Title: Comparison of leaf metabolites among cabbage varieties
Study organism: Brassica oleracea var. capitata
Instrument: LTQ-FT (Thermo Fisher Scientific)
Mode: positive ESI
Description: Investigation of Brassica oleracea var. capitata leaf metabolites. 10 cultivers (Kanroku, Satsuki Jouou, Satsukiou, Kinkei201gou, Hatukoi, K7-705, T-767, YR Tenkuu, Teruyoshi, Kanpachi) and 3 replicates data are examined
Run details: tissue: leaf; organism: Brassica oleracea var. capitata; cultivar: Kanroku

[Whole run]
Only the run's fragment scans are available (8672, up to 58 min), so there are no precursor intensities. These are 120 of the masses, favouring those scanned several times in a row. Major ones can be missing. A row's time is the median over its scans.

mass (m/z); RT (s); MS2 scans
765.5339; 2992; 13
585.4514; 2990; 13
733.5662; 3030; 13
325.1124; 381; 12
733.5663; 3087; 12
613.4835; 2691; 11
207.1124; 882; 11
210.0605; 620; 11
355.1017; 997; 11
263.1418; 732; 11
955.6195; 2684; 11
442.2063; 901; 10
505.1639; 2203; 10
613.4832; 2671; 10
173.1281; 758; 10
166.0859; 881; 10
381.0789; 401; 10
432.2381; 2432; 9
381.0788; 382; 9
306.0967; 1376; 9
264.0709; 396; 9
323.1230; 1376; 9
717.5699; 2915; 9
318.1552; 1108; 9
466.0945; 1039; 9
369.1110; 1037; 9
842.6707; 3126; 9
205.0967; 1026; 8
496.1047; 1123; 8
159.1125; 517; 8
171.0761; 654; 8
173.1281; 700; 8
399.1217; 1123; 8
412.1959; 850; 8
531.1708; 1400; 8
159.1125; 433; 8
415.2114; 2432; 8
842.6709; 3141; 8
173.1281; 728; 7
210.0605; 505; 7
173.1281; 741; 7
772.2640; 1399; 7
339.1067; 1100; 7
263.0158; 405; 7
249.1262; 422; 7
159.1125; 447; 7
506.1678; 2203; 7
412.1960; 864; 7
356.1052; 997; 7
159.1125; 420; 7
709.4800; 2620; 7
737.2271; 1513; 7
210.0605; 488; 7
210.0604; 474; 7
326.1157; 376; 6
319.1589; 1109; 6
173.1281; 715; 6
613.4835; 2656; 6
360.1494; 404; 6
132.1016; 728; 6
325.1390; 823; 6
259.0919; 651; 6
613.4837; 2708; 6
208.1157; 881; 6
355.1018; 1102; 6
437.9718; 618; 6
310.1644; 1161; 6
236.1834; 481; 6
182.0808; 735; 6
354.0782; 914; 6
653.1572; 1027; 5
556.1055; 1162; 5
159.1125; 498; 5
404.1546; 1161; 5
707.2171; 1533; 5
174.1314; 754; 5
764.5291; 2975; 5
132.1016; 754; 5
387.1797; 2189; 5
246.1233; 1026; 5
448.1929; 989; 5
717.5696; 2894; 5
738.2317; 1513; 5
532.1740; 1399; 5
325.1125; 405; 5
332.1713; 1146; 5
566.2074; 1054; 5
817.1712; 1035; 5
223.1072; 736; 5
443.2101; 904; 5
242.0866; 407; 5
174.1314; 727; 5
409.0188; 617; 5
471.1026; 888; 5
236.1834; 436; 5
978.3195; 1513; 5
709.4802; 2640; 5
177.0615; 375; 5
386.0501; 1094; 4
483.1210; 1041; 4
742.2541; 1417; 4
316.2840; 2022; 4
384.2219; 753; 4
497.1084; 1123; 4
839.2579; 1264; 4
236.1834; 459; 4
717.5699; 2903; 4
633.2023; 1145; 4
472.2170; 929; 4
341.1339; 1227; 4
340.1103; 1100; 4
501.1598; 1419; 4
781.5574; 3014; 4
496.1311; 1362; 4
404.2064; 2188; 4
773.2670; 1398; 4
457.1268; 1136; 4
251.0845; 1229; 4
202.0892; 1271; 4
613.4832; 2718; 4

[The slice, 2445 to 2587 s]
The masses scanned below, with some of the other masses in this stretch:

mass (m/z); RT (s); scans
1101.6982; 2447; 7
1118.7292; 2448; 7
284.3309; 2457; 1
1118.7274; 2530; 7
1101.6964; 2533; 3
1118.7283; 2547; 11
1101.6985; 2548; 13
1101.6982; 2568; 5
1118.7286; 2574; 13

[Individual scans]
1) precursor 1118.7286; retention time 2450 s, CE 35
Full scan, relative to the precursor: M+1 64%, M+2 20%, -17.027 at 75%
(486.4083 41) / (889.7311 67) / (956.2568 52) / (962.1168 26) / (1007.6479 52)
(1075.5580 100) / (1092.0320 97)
Tentative composition C60H96N9O11+. This ion alone may not settle the call. Some main peaks are unassigned, so the spectrum may be mixed.

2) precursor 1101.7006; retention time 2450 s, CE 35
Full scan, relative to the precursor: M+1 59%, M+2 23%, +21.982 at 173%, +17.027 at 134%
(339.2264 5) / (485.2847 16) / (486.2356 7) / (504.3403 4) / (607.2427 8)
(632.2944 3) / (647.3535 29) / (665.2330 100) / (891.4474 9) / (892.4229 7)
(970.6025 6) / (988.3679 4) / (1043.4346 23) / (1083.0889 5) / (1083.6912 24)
Tentatively Aureobasidin A, CCC(C)C1NC(=O)C2CCCN2C(=O)C(Cc2ccccc2)N(C)C(=O)C(Cc2ccccc2)NC(=O)C(C(C)C)N(C)C(=O)C(C(C)CC)OC(=O)C(C(C)(C)O)N(C)C(=O)C(CC(C)C)NC(=O)C(C(C)C)N(C)C1=O or a related isomer (C60H92N8O11, [M+H]+). This scan alone may not settle the call.
Peak assignments: 665.2330 C30H33N8O10+; 1083.6912 C60H91N8O10+ (loss of H2O)

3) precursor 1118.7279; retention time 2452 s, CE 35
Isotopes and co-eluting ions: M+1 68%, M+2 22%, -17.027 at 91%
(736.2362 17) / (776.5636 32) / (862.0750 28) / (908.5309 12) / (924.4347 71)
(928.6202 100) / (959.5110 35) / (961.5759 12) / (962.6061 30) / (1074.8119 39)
Tentative composition C60H96N9O11+. This ion alone may not settle the call. Some main peaks are unassigned, so the spectrum may be mixed.

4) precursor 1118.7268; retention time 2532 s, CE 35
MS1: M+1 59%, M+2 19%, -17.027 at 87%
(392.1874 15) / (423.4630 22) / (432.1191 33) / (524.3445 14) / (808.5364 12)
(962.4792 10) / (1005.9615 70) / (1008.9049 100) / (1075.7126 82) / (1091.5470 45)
Tentative composition C60H96N9O11+. This ion alone may not settle the call. Some main peaks are unassigned, so the spectrum may be mixed.

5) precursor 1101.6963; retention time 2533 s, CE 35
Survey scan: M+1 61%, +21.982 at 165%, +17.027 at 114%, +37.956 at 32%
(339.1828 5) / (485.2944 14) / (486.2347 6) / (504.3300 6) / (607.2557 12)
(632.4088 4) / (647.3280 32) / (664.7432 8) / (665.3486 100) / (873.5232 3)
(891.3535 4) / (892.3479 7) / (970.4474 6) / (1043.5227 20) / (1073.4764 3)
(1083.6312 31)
Tentatively Aureobasidin A, CCC(C)C1NC(=O)C2CCCN2C(=O)C(Cc2ccccc2)N(C)C(=O)C(Cc2ccccc2)NC(=O)C(C(C)C)N(C)C(=O)C(C(C)CC)OC(=O)C(C(C)(C)O)N(C)C(=O)C(CC(C)C)NC(=O)C(C(C)C)N(C)C1=O or a related isomer (C60H92N8O11, [M+H]+).

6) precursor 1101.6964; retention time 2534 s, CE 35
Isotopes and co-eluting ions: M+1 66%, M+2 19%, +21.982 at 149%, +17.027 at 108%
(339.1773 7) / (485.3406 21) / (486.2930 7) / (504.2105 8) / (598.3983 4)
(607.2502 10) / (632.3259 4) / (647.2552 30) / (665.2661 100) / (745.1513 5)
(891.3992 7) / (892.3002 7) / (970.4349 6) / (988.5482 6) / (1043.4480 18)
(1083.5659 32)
Tentatively Aureobasidin A, CCC(C)C1NC(=O)C2CCCN2C(=O)C(Cc2ccccc2)N(C)C(=O)C(Cc2ccccc2)NC(=O)C(C(C)C)N(C)C(=O)C(C(C)CC)OC(=O)C(C(C)(C)O)N(C)C(=O)C(CC(C)C)NC(=O)C(C(C)C)N(C)C1=O or a related isomer (C60H92N8O11, [M+H]+).

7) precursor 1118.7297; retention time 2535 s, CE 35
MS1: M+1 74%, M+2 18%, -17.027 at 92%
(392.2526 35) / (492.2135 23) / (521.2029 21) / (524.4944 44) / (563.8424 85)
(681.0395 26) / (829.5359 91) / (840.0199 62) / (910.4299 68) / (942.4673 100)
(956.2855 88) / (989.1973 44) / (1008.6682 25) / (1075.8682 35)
Tentative composition C60H96N9O11+. This ion alone may not settle the call. Some main peaks are unassigned, so the spectrum may be mixed.

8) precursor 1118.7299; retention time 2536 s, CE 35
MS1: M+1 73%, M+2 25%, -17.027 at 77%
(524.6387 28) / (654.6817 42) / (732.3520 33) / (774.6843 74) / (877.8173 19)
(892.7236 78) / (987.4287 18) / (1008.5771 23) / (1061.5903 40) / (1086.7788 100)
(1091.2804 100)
Tentative composition C60H96N9O11+. This ion alone may not settle the call. Some main peaks are unassigned, so the spectrum may be mixed.

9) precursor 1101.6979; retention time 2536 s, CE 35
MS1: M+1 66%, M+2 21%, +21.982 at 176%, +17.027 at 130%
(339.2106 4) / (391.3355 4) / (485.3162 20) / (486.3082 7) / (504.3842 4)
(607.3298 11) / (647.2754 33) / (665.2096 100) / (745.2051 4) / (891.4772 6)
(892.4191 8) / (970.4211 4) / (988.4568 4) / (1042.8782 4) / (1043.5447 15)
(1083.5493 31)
Tentatively Aureobasidin A, CCC(C)C1NC(=O)C2CCCN2C(=O)C(Cc2ccccc2)N(C)C(=O)C(Cc2ccccc2)NC(=O)C(C(C)C)N(C)C(=O)C(C(C)CC)OC(=O)C(C(C)(C)O)N(C)C(=O)C(CC(C)C)NC(=O)C(C(C)C)N(C)C1=O or a related isomer (C60H92N8O11, [M+H]+).

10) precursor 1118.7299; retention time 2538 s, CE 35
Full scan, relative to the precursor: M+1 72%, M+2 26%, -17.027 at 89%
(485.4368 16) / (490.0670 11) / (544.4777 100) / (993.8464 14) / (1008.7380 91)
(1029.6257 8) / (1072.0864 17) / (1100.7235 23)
Tentative composition C60H96N9O11+. This ion alone may not settle the call.

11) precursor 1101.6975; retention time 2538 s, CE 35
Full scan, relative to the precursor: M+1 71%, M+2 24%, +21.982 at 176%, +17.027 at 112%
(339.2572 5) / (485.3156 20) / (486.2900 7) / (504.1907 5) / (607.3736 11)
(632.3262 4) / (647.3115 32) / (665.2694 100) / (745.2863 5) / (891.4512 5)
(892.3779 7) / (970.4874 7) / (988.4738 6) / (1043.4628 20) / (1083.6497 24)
Tentatively Aureobasidin A, CCC(C)C1NC(=O)C2CCCN2C(=O)C(Cc2ccccc2)N(C)C(=O)C(Cc2ccccc2)NC(=O)C(C(C)C)N(C)C(=O)C(C(C)CC)OC(=O)C(C(C)(C)O)N(C)C(=O)C(CC(C)C)NC(=O)C(C(C)C)N(C)C1=O or a related isomer (C60H92N8O11, [M+H]+).

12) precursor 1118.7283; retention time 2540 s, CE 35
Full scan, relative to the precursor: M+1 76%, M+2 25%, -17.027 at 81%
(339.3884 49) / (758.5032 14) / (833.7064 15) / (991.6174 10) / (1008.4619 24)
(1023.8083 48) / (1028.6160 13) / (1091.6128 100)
Tentative composition C60H96N9O11+. This ion alone may not settle the call. Some main peaks are unassigned, so the spectrum may be mixed.

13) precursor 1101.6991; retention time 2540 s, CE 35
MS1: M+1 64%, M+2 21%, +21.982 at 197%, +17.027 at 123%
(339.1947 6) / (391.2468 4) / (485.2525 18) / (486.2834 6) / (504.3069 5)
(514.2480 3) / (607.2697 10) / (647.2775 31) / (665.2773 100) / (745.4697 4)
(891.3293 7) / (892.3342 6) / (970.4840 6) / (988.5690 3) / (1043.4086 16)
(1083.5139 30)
Tentatively Aureobasidin A, CCC(C)C1NC(=O)C2CCCN2C(=O)C(Cc2ccccc2)N(C)C(=O)C(Cc2ccccc2)NC(=O)C(C(C)C)N(C)C(=O)C(C(C)CC)OC(=O)C(C(C)(C)O)N(C)C(=O)C(CC(C)C)NC(=O)C(C(C)C)N(C)C1=O or a related isomer (C60H92N8O11, [M+H]+). This scan alone may not settle the call.
Peak assignments: 665.2773 C34H41N4O10+

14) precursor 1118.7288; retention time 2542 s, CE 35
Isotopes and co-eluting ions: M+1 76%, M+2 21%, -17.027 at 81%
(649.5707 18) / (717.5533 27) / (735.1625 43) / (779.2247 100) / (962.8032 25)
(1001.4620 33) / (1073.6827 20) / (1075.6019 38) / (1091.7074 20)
Tentative composition C60H96N9O11+. This ion alone may not settle the call. Some main peaks are unassigned, so the spectrum may be mixed.

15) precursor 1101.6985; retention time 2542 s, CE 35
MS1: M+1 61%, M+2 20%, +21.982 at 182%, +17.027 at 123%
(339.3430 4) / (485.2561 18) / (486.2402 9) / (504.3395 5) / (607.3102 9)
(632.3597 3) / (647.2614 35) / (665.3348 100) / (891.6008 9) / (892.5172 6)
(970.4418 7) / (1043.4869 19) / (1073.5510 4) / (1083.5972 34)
Tentatively Aureobasidin A, CCC(C)C1NC(=O)C2CCCN2C(=O)C(Cc2ccccc2)N(C)C(=O)C(Cc2ccccc2)NC(=O)C(C(C)C)N(C)C(=O)C(C(C)CC)OC(=O)C(C(C)(C)O)N(C)C(=O)C(CC(C)C)NC(=O)C(C(C)C)N(C)C1=O or a related isomer (C60H92N8O11, [M+H]+). This scan alone may not settle the call.
Peak assignments: 892.5172 C47H70N7O10+

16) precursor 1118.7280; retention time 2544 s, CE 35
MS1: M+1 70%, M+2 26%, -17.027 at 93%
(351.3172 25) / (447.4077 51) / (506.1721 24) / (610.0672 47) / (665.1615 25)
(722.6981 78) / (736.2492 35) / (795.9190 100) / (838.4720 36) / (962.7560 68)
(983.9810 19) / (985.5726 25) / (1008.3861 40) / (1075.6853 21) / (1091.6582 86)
Tentative composition C60H96N9O11+. This ion alone may not settle the call. Some main peaks are unassigned, so the spectrum may be mixed.

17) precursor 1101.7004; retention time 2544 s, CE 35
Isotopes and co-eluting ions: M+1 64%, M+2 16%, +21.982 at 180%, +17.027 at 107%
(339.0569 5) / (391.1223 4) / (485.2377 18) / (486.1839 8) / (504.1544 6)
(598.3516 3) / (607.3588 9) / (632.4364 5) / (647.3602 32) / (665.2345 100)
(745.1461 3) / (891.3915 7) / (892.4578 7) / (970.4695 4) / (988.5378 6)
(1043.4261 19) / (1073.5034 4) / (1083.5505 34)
Tentatively Aureobasidin A, CCC(C)C1NC(=O)C2CCCN2C(=O)C(Cc2ccccc2)N(C)C(=O)C(Cc2ccccc2)NC(=O)C(C(C)C)N(C)C(=O)C(C(C)CC)OC(=O)C(C(C)(C)O)N(C)C(=O)C(CC(C)C)NC(=O)C(C(C)C)N(C)C1=O or a related isomer (C60H92N8O11, [M+H]+). This scan alone may not settle the call.
Peak assignments: 665.2345 C30H33N8O10+

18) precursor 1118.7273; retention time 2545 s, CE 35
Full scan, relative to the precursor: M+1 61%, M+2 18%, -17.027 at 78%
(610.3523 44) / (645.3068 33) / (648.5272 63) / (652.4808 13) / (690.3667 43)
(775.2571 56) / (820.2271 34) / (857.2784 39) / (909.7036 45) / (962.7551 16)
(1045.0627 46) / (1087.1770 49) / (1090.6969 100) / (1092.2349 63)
Tentative composition C60H96N9O11+. This ion alone may not settle the call. Some main peaks are unassigned, so the spectrum may be mixed.

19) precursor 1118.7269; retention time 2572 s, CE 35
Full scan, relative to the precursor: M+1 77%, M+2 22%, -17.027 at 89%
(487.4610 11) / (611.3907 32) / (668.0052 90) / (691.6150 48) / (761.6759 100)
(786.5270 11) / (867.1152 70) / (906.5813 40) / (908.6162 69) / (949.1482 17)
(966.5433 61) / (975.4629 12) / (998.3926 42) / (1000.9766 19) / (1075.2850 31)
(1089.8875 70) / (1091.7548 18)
Tentative composition C60H96N9O11+. This ion alone may not settle the call. Some main peaks are unassigned, so the spectrum may be mixed.

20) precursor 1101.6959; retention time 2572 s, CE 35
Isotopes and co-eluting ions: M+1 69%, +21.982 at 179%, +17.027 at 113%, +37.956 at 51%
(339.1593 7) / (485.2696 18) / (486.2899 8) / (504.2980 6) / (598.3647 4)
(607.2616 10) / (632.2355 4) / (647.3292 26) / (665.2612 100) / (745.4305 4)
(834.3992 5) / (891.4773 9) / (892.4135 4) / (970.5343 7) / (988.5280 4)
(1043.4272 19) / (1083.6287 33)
Tentatively Aureobasidin A, CCC(C)C1NC(=O)C2CCCN2C(=O)C(Cc2ccccc2)N(C)C(=O)C(Cc2ccccc2)NC(=O)C(C(C)C)N(C)C(=O)C(C(C)CC)OC(=O)C(C(C)(C)O)N(C)C(=O)C(CC(C)C)NC(=O)C(C(C)C)N(C)C1=O or a related isomer (C60H92N8O11, [M+H]+).
Peak assignments: 834.3992 C42H56N7O11+

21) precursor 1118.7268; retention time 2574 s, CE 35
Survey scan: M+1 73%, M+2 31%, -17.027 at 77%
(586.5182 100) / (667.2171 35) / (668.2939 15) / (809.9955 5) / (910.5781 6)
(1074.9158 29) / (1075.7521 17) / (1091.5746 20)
Tentative composition C60H96N9O11+. This ion alone may not settle the call. Some main peaks are unassigned, so the spectrum may be mixed.

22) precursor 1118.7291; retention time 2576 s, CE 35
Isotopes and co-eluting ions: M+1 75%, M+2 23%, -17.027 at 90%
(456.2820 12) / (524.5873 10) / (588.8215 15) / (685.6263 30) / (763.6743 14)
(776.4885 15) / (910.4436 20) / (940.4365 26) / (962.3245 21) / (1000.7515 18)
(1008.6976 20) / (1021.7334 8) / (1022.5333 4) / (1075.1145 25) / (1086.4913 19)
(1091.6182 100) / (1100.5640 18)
Tentative composition C60H96N9O11+. This ion alone may not settle the call. Some main peaks are unassigned, so the spectrum may be mixed.

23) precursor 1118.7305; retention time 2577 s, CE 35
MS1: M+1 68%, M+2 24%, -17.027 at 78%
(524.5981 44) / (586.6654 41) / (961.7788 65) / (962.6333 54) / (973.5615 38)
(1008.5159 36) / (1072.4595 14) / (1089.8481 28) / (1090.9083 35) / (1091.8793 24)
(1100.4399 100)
Tentative composition C60H96N9O11+. This ion alone may not settle the call. Some main peaks are unassigned, so the spectrum may be mixed.

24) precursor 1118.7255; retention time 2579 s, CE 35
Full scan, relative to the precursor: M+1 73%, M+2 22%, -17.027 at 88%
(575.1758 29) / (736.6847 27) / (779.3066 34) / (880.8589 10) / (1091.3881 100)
Tentative composition C60H96N9O11+. This ion alone may not settle the call. Some main peaks are unassigned, so the spectrum may be mixed.

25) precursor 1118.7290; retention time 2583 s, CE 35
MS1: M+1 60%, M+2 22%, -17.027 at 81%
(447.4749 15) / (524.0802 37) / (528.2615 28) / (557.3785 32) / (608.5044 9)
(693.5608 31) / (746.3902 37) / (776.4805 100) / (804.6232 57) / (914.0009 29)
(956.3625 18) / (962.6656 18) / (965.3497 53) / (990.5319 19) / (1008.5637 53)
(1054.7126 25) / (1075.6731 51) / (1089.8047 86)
Tentative composition C60H96N9O11+. This ion alone may not settle the call. Some main peaks are unassigned, so the spectrum may be mixed.

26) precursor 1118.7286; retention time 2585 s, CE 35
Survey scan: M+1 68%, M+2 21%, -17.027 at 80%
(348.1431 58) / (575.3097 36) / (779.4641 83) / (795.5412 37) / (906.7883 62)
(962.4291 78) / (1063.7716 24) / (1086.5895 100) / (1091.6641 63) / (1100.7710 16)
Tentative composition C60H96N9O11+. This ion alone may not settle the call. Some main peaks are unassigned, so the spectrum may be mixed.

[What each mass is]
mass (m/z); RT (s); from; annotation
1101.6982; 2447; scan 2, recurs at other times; tentatively Aureobasidin A or an isomer, C60H92N8O11 [M+H]+ (perhaps background, or a peak's tail)
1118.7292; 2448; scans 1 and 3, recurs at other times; tentatively C60H96N9O11+ (the spectrum may be mixed) (perhaps background, or a peak's tail)
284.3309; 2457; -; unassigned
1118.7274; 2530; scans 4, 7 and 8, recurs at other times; tentatively C60H96N9O11+ (the spectrum may be mixed) (perhaps background, or a peak's tail)
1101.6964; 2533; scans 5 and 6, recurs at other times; tentatively Aureobasidin A or an isomer, C60H92N8O11 [M+H]+ (perhaps background, or a peak's tail)
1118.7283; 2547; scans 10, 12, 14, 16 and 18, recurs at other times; tentatively C60H96N9O11+ (perhaps background, or a peak's tail)
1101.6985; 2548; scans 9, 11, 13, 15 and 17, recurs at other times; tentatively Aureobasidin A or an isomer, C60H92N8O11 [M+H]+ (perhaps background, or a peak's tail)
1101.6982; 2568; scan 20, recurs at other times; tentatively Aureobasidin A or an isomer, C60H92N8O11 [M+H]+ (perhaps background, or a peak's tail)
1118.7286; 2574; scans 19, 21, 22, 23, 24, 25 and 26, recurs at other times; tentatively C60H96N9O11+ (the spectrum may be mixed) (perhaps background, or a peak's tail)